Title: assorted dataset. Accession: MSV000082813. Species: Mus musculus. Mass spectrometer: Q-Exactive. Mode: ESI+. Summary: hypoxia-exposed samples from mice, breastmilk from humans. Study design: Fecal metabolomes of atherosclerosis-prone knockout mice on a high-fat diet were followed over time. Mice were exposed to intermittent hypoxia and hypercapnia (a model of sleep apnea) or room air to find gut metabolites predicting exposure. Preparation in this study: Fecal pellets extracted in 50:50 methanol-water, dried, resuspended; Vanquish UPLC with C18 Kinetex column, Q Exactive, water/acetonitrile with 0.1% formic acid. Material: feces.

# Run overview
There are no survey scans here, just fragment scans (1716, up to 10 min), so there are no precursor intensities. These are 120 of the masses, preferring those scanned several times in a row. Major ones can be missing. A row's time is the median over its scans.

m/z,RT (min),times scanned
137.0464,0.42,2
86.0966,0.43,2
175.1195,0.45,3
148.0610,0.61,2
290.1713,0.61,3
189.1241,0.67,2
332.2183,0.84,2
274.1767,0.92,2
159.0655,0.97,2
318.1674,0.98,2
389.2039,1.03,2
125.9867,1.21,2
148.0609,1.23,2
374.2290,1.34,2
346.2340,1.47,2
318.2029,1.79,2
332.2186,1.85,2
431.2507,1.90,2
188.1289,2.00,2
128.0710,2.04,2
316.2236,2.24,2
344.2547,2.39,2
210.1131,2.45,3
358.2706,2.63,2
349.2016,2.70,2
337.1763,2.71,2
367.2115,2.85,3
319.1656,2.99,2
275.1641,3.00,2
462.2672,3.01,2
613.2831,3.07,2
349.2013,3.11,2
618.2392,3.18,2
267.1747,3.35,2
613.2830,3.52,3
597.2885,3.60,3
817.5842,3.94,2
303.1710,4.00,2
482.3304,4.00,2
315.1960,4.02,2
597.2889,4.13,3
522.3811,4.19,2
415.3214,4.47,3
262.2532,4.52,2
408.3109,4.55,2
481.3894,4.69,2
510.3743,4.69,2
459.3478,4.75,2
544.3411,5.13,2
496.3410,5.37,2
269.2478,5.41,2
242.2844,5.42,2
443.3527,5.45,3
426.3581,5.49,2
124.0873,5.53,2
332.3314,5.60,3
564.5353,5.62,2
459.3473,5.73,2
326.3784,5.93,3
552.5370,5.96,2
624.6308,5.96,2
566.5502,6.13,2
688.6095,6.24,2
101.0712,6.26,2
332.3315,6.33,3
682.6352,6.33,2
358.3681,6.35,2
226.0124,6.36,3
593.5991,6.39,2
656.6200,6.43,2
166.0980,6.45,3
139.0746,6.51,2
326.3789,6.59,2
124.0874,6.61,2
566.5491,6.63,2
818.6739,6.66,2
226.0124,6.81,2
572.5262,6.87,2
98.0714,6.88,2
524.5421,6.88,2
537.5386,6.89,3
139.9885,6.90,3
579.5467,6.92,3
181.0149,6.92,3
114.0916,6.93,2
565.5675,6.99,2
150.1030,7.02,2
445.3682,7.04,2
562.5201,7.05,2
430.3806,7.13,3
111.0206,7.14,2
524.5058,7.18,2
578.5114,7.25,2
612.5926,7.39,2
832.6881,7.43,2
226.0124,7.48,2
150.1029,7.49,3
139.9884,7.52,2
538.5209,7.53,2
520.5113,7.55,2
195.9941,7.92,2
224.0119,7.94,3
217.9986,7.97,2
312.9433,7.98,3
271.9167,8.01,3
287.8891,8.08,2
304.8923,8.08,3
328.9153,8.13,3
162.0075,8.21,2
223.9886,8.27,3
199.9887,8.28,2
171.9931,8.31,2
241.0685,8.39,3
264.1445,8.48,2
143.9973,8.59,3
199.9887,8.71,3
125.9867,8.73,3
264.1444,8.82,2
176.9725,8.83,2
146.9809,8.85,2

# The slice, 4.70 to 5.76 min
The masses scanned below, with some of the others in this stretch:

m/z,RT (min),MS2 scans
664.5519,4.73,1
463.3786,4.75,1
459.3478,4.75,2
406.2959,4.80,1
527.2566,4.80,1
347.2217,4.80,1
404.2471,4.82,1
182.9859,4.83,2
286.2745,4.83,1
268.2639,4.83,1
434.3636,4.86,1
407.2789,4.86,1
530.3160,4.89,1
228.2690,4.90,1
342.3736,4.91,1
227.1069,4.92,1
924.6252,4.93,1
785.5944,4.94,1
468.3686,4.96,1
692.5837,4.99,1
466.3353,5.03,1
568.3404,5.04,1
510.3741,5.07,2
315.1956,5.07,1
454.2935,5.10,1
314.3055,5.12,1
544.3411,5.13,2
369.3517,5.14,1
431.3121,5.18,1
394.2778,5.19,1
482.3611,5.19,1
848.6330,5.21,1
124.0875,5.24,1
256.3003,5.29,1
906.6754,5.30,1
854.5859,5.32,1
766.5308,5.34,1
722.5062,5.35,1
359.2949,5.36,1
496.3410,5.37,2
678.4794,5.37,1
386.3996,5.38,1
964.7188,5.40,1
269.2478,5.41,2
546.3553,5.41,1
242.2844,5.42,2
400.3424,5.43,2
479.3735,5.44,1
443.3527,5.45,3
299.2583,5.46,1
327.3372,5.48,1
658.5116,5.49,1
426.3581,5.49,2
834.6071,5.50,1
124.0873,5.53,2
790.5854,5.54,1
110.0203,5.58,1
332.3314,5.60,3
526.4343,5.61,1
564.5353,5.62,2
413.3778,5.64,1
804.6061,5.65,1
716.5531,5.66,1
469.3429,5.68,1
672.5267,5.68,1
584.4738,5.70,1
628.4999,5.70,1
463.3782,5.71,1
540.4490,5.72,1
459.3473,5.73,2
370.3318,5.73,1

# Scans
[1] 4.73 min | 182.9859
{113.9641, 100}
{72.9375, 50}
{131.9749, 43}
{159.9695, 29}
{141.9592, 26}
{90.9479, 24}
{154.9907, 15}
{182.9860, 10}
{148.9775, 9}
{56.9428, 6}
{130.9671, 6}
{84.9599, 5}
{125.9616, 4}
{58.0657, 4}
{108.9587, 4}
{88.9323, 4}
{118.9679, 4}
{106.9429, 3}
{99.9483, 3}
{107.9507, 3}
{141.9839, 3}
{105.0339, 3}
Likely inorganic or metal-containing ion. Confidence 0.80.

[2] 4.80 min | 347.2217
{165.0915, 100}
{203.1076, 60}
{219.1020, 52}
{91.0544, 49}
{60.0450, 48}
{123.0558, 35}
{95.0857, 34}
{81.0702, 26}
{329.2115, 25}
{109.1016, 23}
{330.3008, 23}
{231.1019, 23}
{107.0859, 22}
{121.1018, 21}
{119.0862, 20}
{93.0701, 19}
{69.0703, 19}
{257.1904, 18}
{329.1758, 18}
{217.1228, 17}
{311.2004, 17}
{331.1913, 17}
Ion C21H31O4+, likely [M+H]+ of C21H30O4; structure open. Confidence 0.90.
Chance of each structure for C21H30O4 [M+H]+: 7'-carboxy-alpha-tocotrienol, CC(=CCCC1(C)CCc2c(C)c(O)c(C)c(C)c2O1)CCC(=O)O (0.34) | CC(=O)Oc1c(C)c(C)c2c(c1C)CCC(C)(CCCC1(C)CO1)O2 (0.07) | CCOC(=O)C(C)=CCCC1(C)CCc2c(C)c(O)c(C)c(C)c2O1 (0.05) | not listed (0.54)
Peak assignments: 331.1913 = C20H27O4+ | 329.2115 = C21H29O3+ | 311.2004 = C21H27O2+ | 257.1904 = C18H25O+ | 231.1019 = C14H15O3+ | 219.1020 = C13H15O3+ | 217.1228 = C14H17O2+ | 203.1076 = C13H15O2+ | 165.0915 = C10H13O2+ | 121.1018 = C9H13+ | 119.0862 = C9H11+ | 109.1016 = C8H13+ | 107.0859 = C8H11+ | 95.0857 = C7H11+ | 93.0701 = C7H9+ | 91.0544 = C7H7+ | 81.0702 = C6H9+ | 69.0703 = C5H9+

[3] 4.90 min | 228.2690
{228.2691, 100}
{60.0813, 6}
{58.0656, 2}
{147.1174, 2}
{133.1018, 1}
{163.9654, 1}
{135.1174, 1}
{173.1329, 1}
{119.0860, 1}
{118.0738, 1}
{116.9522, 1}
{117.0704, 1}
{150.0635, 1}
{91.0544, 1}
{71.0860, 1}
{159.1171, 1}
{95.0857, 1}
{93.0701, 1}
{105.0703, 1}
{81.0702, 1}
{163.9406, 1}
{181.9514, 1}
Ion formula C15H34N+; adduct and structure open.

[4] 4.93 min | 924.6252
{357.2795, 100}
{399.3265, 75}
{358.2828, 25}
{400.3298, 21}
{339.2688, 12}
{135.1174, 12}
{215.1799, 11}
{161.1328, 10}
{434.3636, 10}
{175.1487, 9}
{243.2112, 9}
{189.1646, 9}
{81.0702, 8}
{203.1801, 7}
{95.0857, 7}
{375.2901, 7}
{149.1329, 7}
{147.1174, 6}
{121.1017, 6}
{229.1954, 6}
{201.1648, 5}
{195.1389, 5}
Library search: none. No formula scored well. By mass alone: 161.1328 C12H17+, 149.1329 C11H17+, 147.1174 C11H15+, 135.1174 C10H15+, 121.1017 C9H13+, 95.0857 C7H11+, 81.0702 C6H9+.

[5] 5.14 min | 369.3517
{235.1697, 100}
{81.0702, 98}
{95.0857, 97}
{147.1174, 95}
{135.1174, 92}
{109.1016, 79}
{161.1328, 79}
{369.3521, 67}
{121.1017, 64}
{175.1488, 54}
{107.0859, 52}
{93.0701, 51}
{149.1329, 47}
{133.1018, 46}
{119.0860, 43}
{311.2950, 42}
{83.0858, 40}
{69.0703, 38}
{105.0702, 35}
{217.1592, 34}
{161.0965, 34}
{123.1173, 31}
Ion formula C27H45+; adduct and structure open. Confidence 1.00. Class: Steroids and steroid derivatives.
Chance of each structure: Cholestan-3-One, CC(C)CCCC(C)C1CCC2C3CCC4CC(=O)CCC4(C)C3CCC12C as [M+H-H2O]+ (0.18) | 5-beta-cholestan-3-beta,6-beta-diol, CC(C)CCCC(C)C1CCC2C3CC(O)C4CC(O)CCC4(C)C3CCC12C as [M+H-2H2O]+ (0.07) | 5beta-cholestane-3alpha,7alpha-diol, CC(C)CCCC(C)C1CCC2C3C(O)CC4CC(O)CCC4(C)C3CCC12C as [M+H-2H2O]+ (0.06) | 5alpha-Hydroxycholesterol, CC(C)CCCC(C)C1CCC2C3CCC4(O)CC(O)CCC4(C)C3CCC12C as [M+H-2H2O]+ (0.06) | CC(C)CCCC(C)C1CCC2C3CCC4CC(O)CC(O)C4(C)C3CCC12C as [M+H-2H2O]+ (0.05) | not listed (0.58)
Peak assignments: 369.3521 = C27H45+ precursor | 175.1488 = C13H19+ | 161.1328 = C12H17+ | 149.1329 = C11H17+ | 147.1174 = C11H15+ | 135.1174 = C10H15+ | 133.1018 = C10H13+ | 123.1173 = C9H15+ | 121.1017 = C9H13+ | 119.0860 = C9H11+ | 109.1016 = C8H13+ | 107.0859 = C8H11+ | 105.0702 = C8H9+ | 95.0857 = C7H11+ | 93.0701 = C7H9+ | 83.0858 = C6H11+ | 81.0702 = C6H9+ | 69.0703 = C5H9+

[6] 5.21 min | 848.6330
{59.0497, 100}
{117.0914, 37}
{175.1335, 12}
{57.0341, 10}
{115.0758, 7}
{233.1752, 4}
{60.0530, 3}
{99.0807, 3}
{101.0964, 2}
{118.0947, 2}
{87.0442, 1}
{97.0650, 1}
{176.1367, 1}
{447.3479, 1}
[M+NH4]+ of C42H86O15, probably CC(O)COC(C)COC(C)COC(C)COC(C)COC(C)COC(C)COC(C)COC(C)COC(C)COC(C)COC(C)COC(C)COC(C)CO. Confidence 0.78. Class: Organooxygen compounds.
Chance of each structure for C42H86O15 [M+NH4]+: CC(O)COC(C)COC(C)COC(C)COC(C)COC(C)COC(C)COC(C)COC(C)COC(C)COC(C)COC(C)COC(C)COC(C)CO (0.78) | not listed (0.22)
Peak assignments: 175.1335 = C9H19O3+ | 117.0914 = C6H13O2+ | 115.0758 = C6H11O2+ | 59.0497 = C3H7O+ | 57.0341 = C3H5O+

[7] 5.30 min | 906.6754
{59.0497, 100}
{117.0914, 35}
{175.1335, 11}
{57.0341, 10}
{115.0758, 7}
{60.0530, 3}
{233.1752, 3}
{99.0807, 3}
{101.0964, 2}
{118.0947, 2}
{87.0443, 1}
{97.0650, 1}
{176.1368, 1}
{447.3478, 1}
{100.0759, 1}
[M+NH4]+ of C45H92O16, probably CC(O)COC(C)COC(C)COC(C)COC(C)COC(C)COC(C)COC(C)COC(C)COC(C)COC(C)COC(C)COC(C)COC(C)COC(C)CO. Confidence 0.78. Class: Organooxygen compounds.
Chance of each structure for C45H92O16 [M+NH4]+: CC(O)COC(C)COC(C)COC(C)COC(C)COC(C)COC(C)COC(C)COC(C)COC(C)COC(C)COC(C)COC(C)COC(C)COC(C)CO (0.78) | not listed (0.22)
Peak assignments: 175.1335 = C9H19O3+ | 117.0914 = C6H13O2+ | 115.0758 = C6H11O2+ | 59.0497 = C3H7O+ | 57.0341 = C3H5O+

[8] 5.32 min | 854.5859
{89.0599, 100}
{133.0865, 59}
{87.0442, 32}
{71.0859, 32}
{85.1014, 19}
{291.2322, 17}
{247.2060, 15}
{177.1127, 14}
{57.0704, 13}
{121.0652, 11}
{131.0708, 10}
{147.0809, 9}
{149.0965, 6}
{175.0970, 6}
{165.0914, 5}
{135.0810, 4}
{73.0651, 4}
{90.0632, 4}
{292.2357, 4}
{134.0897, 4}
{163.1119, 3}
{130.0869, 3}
Tentatively CCCCCCCCCc1ccc(OCCOCCOCCOCCOCCOCCOCCOCCOCCOCCOCCOCCOCCOCCO)cc1 or a related isomer (C43H80O15, [M+NH4]+). Confidence 0.52. Class: Phenol ethers.
Chance of each structure for C43H80O15 [M+NH4]+: CCCCCCCCCc1ccc(OCCOCCOCCOCCOCCOCCOCCOCCOCCOCCOCCOCCOCCOCCO)cc1 (0.33) | CCC(C)CCC(CC)c1ccc(OCCOCCOCCOCCOCCOCCOCCOCCOCCOCCOCCOCCOCCOCCO)cc1 (0.06) | CCCCCCC(C)(C)c1ccc(OCCOCCOCCOCCOCCOCCOCCOCCOCCOCCOCCOCCOCCOCCO)cc1 (0.04) | not listed (0.57)
Peak assignments: 291.2322 = C19H31O2+ | 247.2060 = C17H27O+ | 177.1127 = C8H17O4+ | 175.0970 = C8H15O4+ | 165.0914 = C10H13O2+ | 149.0965 = C10H13O+ | 147.0809 = C10H11O+ | 135.0810 = C9H11O+ | 133.0865 = C6H13O3+ | 131.0708 = C6H11O3+ | 121.0652 = C8H9O+ | 89.0599 = C4H9O2+ | 87.0442 = C4H7O2+ | 85.1014 = C6H13+ | 71.0859 = C5H11+ | 57.0704 = C4H9+

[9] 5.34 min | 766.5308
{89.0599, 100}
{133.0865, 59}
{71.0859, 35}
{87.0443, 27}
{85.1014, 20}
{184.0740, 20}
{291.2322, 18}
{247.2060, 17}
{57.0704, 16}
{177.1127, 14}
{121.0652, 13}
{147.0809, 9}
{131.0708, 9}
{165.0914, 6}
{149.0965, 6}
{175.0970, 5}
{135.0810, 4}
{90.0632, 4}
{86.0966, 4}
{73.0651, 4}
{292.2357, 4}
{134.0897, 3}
Tentatively CCCCCCCCCc1ccc(OCCOCCOCCOCCOCCOCCOCCOCCOCCOCCOCCOCCO)cc1 or a related isomer (C39H72O13, [M+NH4]+). Confidence 0.52.
Chance of each structure for C39H72O13 [M+NH4]+: CCCCCCCCCc1ccc(OCCOCCOCCOCCOCCOCCOCCOCCOCCOCCOCCOCCO)cc1 (0.33) | CCCCCCC(C)(C)c1ccc(OCCOCCOCCOCCOCCOCCOCCOCCOCCOCCOCCOCCO)cc1 (0.04) | not listed (0.63)
Peak assignments: 291.2322 = C19H31O2+ | 247.2060 = C17H27O+ | 177.1127 = C8H17O4+ | 175.0970 = C8H15O4+ | 165.0914 = C10H13O2+ | 149.0965 = C10H13O+ | 147.0809 = C10H11O+ | 135.0810 = C9H11O+ | 133.0865 = C6H13O3+ | 131.0708 = C6H11O3+ | 121.0652 = C8H9O+ | 89.0599 = C4H9O2+ | 87.0443 = C4H7O2+ | 85.1014 = C6H13+ | 71.0859 = C5H11+ | 57.0704 = C4H9+

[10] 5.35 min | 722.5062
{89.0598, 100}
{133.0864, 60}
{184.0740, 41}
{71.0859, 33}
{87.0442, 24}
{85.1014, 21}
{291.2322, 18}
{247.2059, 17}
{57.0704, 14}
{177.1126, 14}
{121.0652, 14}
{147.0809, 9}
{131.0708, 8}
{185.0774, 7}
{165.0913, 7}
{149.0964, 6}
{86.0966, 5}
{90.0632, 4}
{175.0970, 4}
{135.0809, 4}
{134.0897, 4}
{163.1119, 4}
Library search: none. No formula scored well. By mass alone: 149.0964 C10H13O+, 133.0864 C6H13O3+, 131.0708 C6H11O3+, 121.0652 C8H9O+, 89.0598 C4H9O2+, 87.0442 C4H7O2+, 85.1014 C6H13+, 71.0859 C5H11+, 57.0704 C4H9+. Commonly read as 133.0864 (polyethylene glycol unit), 89.0598 (polyethylene glycol unit), though other structures fit.

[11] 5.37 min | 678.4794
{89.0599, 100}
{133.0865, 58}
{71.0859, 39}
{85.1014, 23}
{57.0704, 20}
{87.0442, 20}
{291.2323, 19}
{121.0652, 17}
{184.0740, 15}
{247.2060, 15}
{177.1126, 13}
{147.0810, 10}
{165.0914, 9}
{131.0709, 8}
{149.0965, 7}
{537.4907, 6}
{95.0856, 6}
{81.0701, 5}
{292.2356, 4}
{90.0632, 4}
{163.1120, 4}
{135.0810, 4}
Tentatively CCCCCCCCCc1ccc(OCCOCCOCCOCCOCCOCCOCCOCCOCCOCCO)cc1 or a related isomer (C35H64O11, [M+NH4]+). Confidence 0.52.
Chance of each structure for C35H64O11 [M+NH4]+: CCCCCCCCCc1ccc(OCCOCCOCCOCCOCCOCCOCCOCCOCCOCCO)cc1 (0.17) | CCCCCCC(C)(C)c1ccc(OCCOCCOCCOCCOCCOCCOCCOCCOCCOCCO)cc1 (0.14) | CC(C)CC(C)CC(C)c1ccc(OCCOCCOCCOCCOCCOCCOCCOCCOCCOCCO)cc1 (0.06) | not listed (0.63)
Peak assignments: 537.4907 = C34H65O4+ | 291.2323 = C19H31O2+ | 247.2060 = C17H27O+ | 177.1126 = C8H17O4+ | 165.0914 = C10H13O2+ | 163.1120 = C11H15O+ | 149.0965 = C10H13O+ | 147.0810 = C10H11O+ | 135.0810 = C9H11O+ | 133.0865 = C6H13O3+ | 131.0709 = C6H11O3+ | 121.0652 = C8H9O+ | 95.0856 = C7H11+ | 89.0599 = C4H9O2+ | 87.0442 = C4H7O2+ | 85.1014 = C6H13+ | 81.0701 = C6H9+ | 71.0859 = C5H11+ | 57.0704 = C4H9+

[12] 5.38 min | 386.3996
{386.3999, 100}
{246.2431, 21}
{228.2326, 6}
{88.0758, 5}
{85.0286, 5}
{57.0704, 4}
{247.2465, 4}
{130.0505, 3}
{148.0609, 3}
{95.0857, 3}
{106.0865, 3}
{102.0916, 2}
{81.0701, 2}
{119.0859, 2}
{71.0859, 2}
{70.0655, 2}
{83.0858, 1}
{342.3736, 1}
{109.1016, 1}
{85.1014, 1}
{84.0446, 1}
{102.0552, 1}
Tentative composition C24H52NO2+. Confidence 0.84.
Chance of each structure: lignoceric acid, CCCCCCCCCCCCCCCCCCCCCCCC(=O)O as [M+NH4]+ (0.07) | N,N-didecoxybutan-1-amine, CCCCCCCCCCON(CCCC)OCCCCCCCCCC as [M+H]+ (0.04) | Bis-(2-decyloxy-ethyl)-amine, CCCCCCCCCCOCCNCCOCCCCCCCCCC as [M+H]+ (0.04) | not listed (0.85)
Peak assignments: 386.3999 = C24H52NO2+ precursor | 342.3736 = C22H48NO+ | 246.2431 = C14H32NO2+ | 228.2326 = C14H30NO+ | 109.1016 = C8H13+ | 106.0865 = C4H12NO2+ | 102.0916 = C5H12NO+ | 95.0857 = C7H11+ | 88.0758 = C4H10NO+ | 85.1014 = C6H13+ | 83.0858 = C6H11+ | 81.0701 = C6H9+ | 71.0859 = C5H11+ | 70.0655 = C4H8N+ | 57.0704 = C4H9+

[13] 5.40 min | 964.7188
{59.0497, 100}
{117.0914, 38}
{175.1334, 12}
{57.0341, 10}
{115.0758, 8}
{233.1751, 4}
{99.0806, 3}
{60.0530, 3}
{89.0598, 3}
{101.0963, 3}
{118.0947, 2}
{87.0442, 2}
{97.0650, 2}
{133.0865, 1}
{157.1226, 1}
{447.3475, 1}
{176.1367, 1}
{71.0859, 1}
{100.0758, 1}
[M+NH4]+ of C48H98O17, probably CC(O)COC(C)COC(C)COC(C)COC(C)COC(C)COC(C)COC(C)COC(C)COC(C)COC(C)COC(C)COC(C)COC(C)COC(C)COC(C)CO. Confidence 0.74. Class: Organooxygen compounds.
Chance of each structure for C48H98O17 [M+NH4]+: CC(O)COC(C)COC(C)COC(C)COC(C)COC(C)COC(C)COC(C)COC(C)COC(C)COC(C)COC(C)COC(C)COC(C)COC(C)COC(C)CO (0.74) | not listed (0.26)
Peak assignments: 175.1334 = C9H19O3+ | 117.0914 = C6H13O2+ | 115.0758 = C6H11O2+ | 59.0497 = C3H7O+ | 57.0341 = C3H5O+

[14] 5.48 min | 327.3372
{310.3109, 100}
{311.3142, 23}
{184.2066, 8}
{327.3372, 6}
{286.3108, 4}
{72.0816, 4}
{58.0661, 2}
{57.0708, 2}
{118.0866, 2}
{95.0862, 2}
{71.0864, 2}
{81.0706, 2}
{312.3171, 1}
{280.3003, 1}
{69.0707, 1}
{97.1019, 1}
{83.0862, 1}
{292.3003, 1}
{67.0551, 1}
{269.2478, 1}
Ion C20H43N2O+, likely [M+H]+ of C20H42N2O; structure open. Confidence 0.97. Class: Fatty Acyls.
Peak assignments: 327.3372 = C20H43N2O+ precursor | 310.3109 = C20H40NO+ | 184.2066 = C12H26N+

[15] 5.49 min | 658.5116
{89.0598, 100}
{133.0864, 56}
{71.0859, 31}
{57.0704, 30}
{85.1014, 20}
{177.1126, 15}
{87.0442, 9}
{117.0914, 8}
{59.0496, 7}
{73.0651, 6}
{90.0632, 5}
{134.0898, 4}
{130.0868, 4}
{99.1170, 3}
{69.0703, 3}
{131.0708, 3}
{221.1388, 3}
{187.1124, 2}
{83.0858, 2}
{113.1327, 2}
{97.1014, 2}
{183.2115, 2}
Tentatively C13-Alcohol-10-ethoxylate, CCCCCCCCCCCCCOCCOCCOCCOCCOCCOCCOCCOCCOCCOCCO or a related isomer (C33H68O11, [M+NH4]+). Confidence 0.52. Class: Organooxygen compounds.
Chance of each structure for C33H68O11 [M+NH4]+: C13-Alcohol-10-ethoxylate, CCCCCCCCCCCCCOCCOCCOCCOCCOCCOCCOCCOCCOCCOCCO (0.38) | CC(C)CCCCCCCCCCOCCOCCOCCOCCOCCOCCOCCOCCOCCOCCO (0.04) | not listed (0.58)
Peak assignments: 177.1126 = C8H17O4+ | 133.0864 = C6H13O3+ | 117.0914 = C6H13O2+ | 89.0598 = C4H9O2+ | 87.0442 = C4H7O2+ | 85.1014 = C6H13+ | 73.0651 = C4H9O+ | 71.0859 = C5H11+ | 59.0496 = C3H7O+ | 57.0704 = C4H9+

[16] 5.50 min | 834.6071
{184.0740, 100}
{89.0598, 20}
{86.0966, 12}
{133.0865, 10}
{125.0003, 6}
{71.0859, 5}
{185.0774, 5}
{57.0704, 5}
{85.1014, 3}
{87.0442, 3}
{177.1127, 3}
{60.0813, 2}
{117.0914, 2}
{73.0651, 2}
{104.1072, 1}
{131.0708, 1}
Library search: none. No formula scored well. By mass alone: 133.0865 C6H13O3+, 89.0598 C4H9O2+, 86.0966 C5H12N+, 71.0859 C5H11+. Commonly read as 89.0598 (polyethylene glycol unit), though other structures fit.

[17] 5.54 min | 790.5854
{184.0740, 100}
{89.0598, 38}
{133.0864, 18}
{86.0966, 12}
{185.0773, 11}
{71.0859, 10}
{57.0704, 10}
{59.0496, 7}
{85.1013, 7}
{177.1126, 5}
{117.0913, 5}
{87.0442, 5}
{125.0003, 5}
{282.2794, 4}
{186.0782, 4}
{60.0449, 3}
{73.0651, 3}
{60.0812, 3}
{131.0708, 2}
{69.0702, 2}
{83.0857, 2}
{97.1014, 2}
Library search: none. No formula scored well. By mass alone: 133.0864 C6H13O3+, 117.0913 C6H13O2+, 89.0598 C4H9O2+, 87.0442 C4H7O2+, 86.0966 C5H12N+, 85.1013 C6H13+, 71.0859 C5H11+, 59.0496 C3H7O+, 57.0704 C4H9+. Commonly read as 133.0864 (polyethylene glycol unit), 89.0598 (polyethylene glycol unit), though other structures fit.

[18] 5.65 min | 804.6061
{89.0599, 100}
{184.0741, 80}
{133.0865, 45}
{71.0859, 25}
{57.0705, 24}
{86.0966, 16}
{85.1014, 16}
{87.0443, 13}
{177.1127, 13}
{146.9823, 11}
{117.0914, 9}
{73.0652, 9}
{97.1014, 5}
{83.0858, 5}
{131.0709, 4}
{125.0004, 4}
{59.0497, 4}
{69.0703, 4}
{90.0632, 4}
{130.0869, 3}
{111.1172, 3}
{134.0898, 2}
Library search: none. No formula scored well. By mass alone: 133.0865 C6H13O3+, 117.0914 C6H13O2+, 89.0599 C4H9O2+, 87.0443 C4H7O2+, 86.0966 C5H12N+, 85.1014 C6H13+, 73.0652 C4H9O+, 71.0859 C5H11+, 57.0705 C4H9+. Commonly read as 133.0865 (polyethylene glycol unit), 89.0599 (polyethylene glycol unit), though other structures fit.

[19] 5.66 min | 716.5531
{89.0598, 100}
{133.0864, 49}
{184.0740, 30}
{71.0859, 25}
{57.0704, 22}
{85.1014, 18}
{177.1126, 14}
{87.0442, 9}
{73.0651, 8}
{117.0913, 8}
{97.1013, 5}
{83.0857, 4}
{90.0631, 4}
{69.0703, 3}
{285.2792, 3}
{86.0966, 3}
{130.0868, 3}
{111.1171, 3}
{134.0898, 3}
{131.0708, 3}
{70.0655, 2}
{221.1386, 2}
Tentatively CCCCCCCCCCCCCCOCCOCCOCCOCCOCCOCCOCCOCCOCCOCCOCCO or a related isomer (C36H74O12, [M+NH4]+). Confidence 0.55. Class: Organooxygen compounds.
Peak assignments: 177.1126 = C8H17O4+ | 133.0864 = C6H13O3+ | 117.0913 = C6H13O2+ | 97.1013 = C7H13+ | 89.0598 = C4H9O2+ | 87.0442 = C4H7O2+ | 85.1014 = C6H13+ | 83.0857 = C6H11+ | 73.0651 = C4H9O+ | 71.0859 = C5H11+ | 57.0704 = C4H9+

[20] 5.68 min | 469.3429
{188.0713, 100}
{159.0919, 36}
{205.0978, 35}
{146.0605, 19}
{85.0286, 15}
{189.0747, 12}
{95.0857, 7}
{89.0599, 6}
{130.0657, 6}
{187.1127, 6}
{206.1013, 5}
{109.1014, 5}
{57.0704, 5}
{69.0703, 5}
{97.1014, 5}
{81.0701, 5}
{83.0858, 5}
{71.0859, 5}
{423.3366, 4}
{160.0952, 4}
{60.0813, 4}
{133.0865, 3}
Ion C29H45N2O3+, likely [M+H]+ of C29H44N2O3; structure open. Confidence 0.94. Class: Carboxylic acids and derivatives.
Peak assignments: 423.3366 = C28H43N2O+ | 205.0978 = C11H13N2O2+ | 188.0713 = C11H10NO2+ | 187.1127 = C13H15O+ | 159.0919 = C10H11N2+ | 146.0605 = C9H8NO+ | 130.0657 = C9H8N+ | 109.1014 = C8H13+ | 97.1014 = C7H13+ | 95.0857 = C7H11+ | 85.0286 = C4H5O2+ | 83.0858 = C6H11+ | 81.0701 = C6H9+ | 71.0859 = C5H11+ | 69.0703 = C5H9+ | 57.0704 = C4H9+

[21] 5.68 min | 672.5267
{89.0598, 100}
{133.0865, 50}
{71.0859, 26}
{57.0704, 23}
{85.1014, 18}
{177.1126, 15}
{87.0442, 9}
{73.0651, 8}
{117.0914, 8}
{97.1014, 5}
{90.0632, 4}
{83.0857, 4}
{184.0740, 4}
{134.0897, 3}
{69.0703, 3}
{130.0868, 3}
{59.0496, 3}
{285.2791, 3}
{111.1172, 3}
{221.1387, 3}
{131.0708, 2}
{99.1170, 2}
Tentatively CCCCCCCCCCCCCCOCCOCCOCCOCCOCCOCCOCCOCCOCCOCCO or a related isomer (C34H70O11, [M+NH4]+). Confidence 0.59. Class: Organooxygen compounds.
Peak assignments: 177.1126 = C8H17O4+ | 133.0865 = C6H13O3+ | 117.0914 = C6H13O2+ | 97.1014 = C7H13+ | 89.0598 = C4H9O2+ | 87.0442 = C4H7O2+ | 85.1014 = C6H13+ | 83.0857 = C6H11+ | 73.0651 = C4H9O+ | 71.0859 = C5H11+ | 57.0704 = C4H9+

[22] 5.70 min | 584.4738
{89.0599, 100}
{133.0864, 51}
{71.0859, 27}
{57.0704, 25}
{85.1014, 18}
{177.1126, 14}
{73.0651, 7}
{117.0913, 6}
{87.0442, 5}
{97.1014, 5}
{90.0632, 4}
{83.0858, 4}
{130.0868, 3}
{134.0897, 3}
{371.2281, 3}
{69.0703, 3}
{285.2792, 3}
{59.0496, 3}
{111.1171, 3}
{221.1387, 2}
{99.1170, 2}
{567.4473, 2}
Tentatively CCCCCCCCCCCCCCOCCOCCOCCOCCOCCOCCOCCOCCO or a related isomer (C30H62O9, [M+NH4]+). Confidence 0.50. Class: Organooxygen compounds.
Peak assignments: 177.1126 = C8H17O4+ | 133.0864 = C6H13O3+ | 117.0913 = C6H13O2+ | 97.1014 = C7H13+ | 89.0599 = C4H9O2+ | 87.0442 = C4H7O2+ | 85.1014 = C6H13+ | 73.0651 = C4H9O+ | 71.0859 = C5H11+ | 57.0704 = C4H9+

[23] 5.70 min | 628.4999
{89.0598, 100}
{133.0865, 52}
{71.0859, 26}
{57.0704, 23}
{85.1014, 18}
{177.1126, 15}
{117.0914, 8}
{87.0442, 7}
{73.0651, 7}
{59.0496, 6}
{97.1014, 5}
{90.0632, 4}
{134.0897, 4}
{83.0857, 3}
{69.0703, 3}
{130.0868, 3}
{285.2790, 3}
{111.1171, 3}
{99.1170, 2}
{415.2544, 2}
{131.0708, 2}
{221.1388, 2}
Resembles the [M+NH4]+ spectrum of Polidocanol (CCCCCCCCCCCCOCCOCCOCCOCCOCCOCCOCCOCCOCCO, m/z 600.4681); the precursor differs by +C2H4. Likely C32H66O10, observed as [M+NH4]+. Likely change: C2H4 more (chain two carbons longer, or two methyls).
Peak assignments: 415.2544 = C18H39O10+ | 285.2790 = C18H37O2+ | 221.1388 = C10H21O5+ | 177.1126 = C8H17O4+ | 133.0865 = C6H13O3+ | 131.0708 = C6H11O3+ | 117.0914 = C6H13O2+ | 111.1171 = C8H15+ | 99.1170 = C7H15+ | 97.1014 = C7H13+ | 89.0598 = C4H9O2+ | 87.0442 = C4H7O2+ | 85.1014 = C6H13+ | 83.0857 = C6H11+ | 73.0651 = C4H9O+ | 71.0859 = C5H11+ | 69.0703 = C5H9+ | 57.0704 = C4H9+

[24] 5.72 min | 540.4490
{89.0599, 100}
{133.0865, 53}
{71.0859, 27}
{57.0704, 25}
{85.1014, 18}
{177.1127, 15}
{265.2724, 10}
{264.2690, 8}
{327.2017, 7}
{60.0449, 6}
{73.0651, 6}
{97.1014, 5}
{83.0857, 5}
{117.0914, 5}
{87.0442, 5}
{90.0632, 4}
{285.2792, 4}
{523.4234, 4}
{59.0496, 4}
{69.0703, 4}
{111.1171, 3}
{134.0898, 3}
Ion C28H62NO8+, likely [M+NH4]+ of C28H58O8; structure open. Confidence 0.97. Class: Organooxygen compounds.
Chance of each structure for C28H58O8 [M+NH4]+: CCCCCCCCCCCCCCOCCOCCOCCOCCOCCOCCOCCO (0.48) | not listed (0.52)
Peak assignments: 327.2017 = C14H31O8+ | 285.2792 = C18H37O2+ | 264.2690 = C18H34N+ | 117.0914 = C6H13O2+ | 97.1014 = C7H13+ | 87.0442 = C4H7O2+ | 85.1014 = C6H13+ | 83.0857 = C6H11+ | 73.0651 = C4H9O+ | 71.0859 = C5H11+ | 57.0704 = C4H9+

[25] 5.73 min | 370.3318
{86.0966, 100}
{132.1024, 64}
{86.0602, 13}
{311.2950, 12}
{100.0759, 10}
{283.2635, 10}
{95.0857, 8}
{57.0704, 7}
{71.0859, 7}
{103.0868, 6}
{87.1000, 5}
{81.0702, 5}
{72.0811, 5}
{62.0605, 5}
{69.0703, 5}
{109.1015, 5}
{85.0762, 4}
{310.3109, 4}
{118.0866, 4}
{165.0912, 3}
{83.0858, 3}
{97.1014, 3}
Ion C22H44NO3+, likely [M+H]+ of C22H43NO3; structure open. Confidence 0.95. Class: Carboxylic acids and derivatives.
Peak assignments: 311.2950 = C20H39O2+ | 310.3109 = C20H40NO+ | 283.2635 = C18H35O2+ | 132.1024 = C6H14NO2+ | 109.1015 = C8H13+ | 100.0759 = C5H10NO+ | 95.0857 = C7H11+ | 86.0966 = C5H12N+ | 86.0602 = C4H8NO+ | 81.0702 = C6H9+ | 72.0811 = C4H10N+ | 71.0859 = C5H11+ | 69.0703 = C5H9+ | 62.0605 = C2H8NO+ | 57.0704 = C4H9+

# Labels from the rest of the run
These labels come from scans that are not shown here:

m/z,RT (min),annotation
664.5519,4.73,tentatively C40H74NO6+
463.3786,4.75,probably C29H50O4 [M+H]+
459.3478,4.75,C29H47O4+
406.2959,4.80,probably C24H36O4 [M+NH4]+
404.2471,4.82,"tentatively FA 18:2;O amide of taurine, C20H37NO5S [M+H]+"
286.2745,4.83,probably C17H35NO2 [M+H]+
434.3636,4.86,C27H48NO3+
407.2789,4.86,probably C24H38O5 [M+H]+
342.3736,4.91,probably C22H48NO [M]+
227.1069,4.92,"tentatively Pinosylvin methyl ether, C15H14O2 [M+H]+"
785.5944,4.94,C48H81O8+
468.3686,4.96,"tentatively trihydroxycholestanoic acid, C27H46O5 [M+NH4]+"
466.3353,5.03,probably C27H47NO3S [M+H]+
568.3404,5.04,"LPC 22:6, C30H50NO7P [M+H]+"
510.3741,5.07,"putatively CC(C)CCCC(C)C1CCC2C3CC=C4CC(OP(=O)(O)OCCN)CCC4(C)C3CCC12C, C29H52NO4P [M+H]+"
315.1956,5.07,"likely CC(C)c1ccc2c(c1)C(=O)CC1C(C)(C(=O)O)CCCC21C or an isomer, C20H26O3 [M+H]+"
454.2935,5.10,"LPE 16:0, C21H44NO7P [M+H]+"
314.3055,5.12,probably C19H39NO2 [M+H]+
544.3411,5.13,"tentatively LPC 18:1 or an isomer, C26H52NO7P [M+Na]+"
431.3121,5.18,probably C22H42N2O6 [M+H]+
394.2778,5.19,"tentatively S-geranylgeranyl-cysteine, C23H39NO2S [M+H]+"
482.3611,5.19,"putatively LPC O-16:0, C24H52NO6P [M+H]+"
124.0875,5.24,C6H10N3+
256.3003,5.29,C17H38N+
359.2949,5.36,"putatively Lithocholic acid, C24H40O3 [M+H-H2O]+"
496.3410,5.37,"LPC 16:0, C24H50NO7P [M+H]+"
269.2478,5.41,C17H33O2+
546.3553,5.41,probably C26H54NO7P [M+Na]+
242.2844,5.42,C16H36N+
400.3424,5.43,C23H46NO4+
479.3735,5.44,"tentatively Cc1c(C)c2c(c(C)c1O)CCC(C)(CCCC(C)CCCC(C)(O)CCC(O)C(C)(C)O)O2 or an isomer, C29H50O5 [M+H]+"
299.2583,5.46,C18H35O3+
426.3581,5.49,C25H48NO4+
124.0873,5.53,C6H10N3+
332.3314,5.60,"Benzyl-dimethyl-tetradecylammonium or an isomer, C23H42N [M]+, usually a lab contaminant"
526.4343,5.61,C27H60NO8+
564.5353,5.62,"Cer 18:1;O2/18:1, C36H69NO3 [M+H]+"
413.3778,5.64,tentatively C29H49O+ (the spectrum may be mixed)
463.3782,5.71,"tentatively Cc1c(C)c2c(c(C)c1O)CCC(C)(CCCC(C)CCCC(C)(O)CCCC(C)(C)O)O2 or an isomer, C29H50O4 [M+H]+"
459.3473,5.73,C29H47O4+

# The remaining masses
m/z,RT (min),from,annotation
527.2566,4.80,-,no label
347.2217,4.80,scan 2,probably C21H30O4 [M+H]+
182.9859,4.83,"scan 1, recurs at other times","probably an inorganic or metal-containing ion (perhaps background, or a peak's tail)"
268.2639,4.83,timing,probably [M+H-H2O]+ of the molecule that gives 286.2745 (C17H35NO2)
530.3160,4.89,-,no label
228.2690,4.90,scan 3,probably C15H34N+
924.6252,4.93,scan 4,no label
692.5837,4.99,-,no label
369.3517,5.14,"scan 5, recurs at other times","C27H45+ (perhaps background, or a peak's tail)"
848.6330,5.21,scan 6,"likely CC(O)COC(C)COC(C)COC(C)COC(C)COC(C)COC(C)COC(C)COC(C)COC(C)COC(C)COC(C)COC(C)COC(C)CO, C42H86O15 [M+NH4]+, usually a lab contaminant"
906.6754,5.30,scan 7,"likely CC(O)COC(C)COC(C)COC(C)COC(C)COC(C)COC(C)COC(C)COC(C)COC(C)COC(C)COC(C)COC(C)COC(C)COC(C)CO, C45H92O16 [M+NH4]+, usually a lab contaminant"
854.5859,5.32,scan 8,"tentatively CCCCCCCCCc1ccc(OCCOCCOCCOCCOCCOCCOCCOCCOCCOCCOCCOCCOCCOCCO)cc1 or an isomer, C43H80O15 [M+NH4]+, usually a lab contaminant"
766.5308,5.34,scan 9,"tentatively CCCCCCCCCc1ccc(OCCOCCOCCOCCOCCOCCOCCOCCOCCOCCOCCOCCO)cc1 or an isomer, C39H72O13 [M+NH4]+, usually a lab contaminant"
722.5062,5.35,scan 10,no label
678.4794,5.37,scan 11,"tentatively CCCCCCCCCc1ccc(OCCOCCOCCOCCOCCOCCOCCOCCOCCOCCO)cc1 or an isomer, C35H64O11 [M+NH4]+, usually a lab contaminant"
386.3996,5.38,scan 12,tentatively C24H52NO2+
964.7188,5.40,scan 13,"likely CC(O)COC(C)COC(C)COC(C)COC(C)COC(C)COC(C)COC(C)COC(C)COC(C)COC(C)COC(C)COC(C)COC(C)COC(C)COC(C)CO, C48H98O17 [M+NH4]+, usually a lab contaminant"
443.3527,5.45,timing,probably [M+H-2H2O]+ of the molecule that gives 479.3735 (C29H50O5)
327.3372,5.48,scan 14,probably C20H42N2O [M+H]+
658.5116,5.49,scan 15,"tentatively C13-Alcohol-10-ethoxylate or an isomer, C33H68O11 [M+NH4]+, usually a lab contaminant"
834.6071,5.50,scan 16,no label
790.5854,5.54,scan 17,no label
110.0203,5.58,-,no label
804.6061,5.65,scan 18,no label
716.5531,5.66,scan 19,"tentatively CCCCCCCCCCCCCCOCCOCCOCCOCCOCCOCCOCCOCCOCCOCCOCCO or an isomer, C36H74O12 [M+NH4]+, usually a lab contaminant"
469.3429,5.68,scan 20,probably C29H44N2O3 [M+H]+
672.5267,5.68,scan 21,"tentatively CCCCCCCCCCCCCCOCCOCCOCCOCCOCCOCCOCCOCCOCCOCCO or an isomer, C34H70O11 [M+NH4]+, usually a lab contaminant"
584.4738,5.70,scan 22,"tentatively CCCCCCCCCCCCCCOCCOCCOCCOCCOCCOCCOCCOCCO or an isomer, C30H62O9 [M+NH4]+, usually a lab contaminant"
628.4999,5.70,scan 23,"probably C32H66O10 [M+NH4]+, in a PEG-type series, so probably a contaminant"
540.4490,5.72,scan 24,"probably C28H58O8 [M+NH4]+, in a PEG-type series, so probably a contaminant"
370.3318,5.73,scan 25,probably C22H43NO3 [M+H]+

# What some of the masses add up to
- At 4.83 min, 2 masses probably come from one molecule, C17H35NO2: 286.2745 [M+H]+ and 268.2639 [M+H-H2O]+.
- At 5.44 min, 2 masses probably come from one molecule, tentatively Cc1c(C)c2c(c(C)c1O)CCC(C)(CCCC(C)CCCC(C)(O)CCC(O)C(C)(C)O)O2 or an isomer (C29H50O5): 479.3735 [M+H]+ and 443.3527 [M+H-2H2O]+.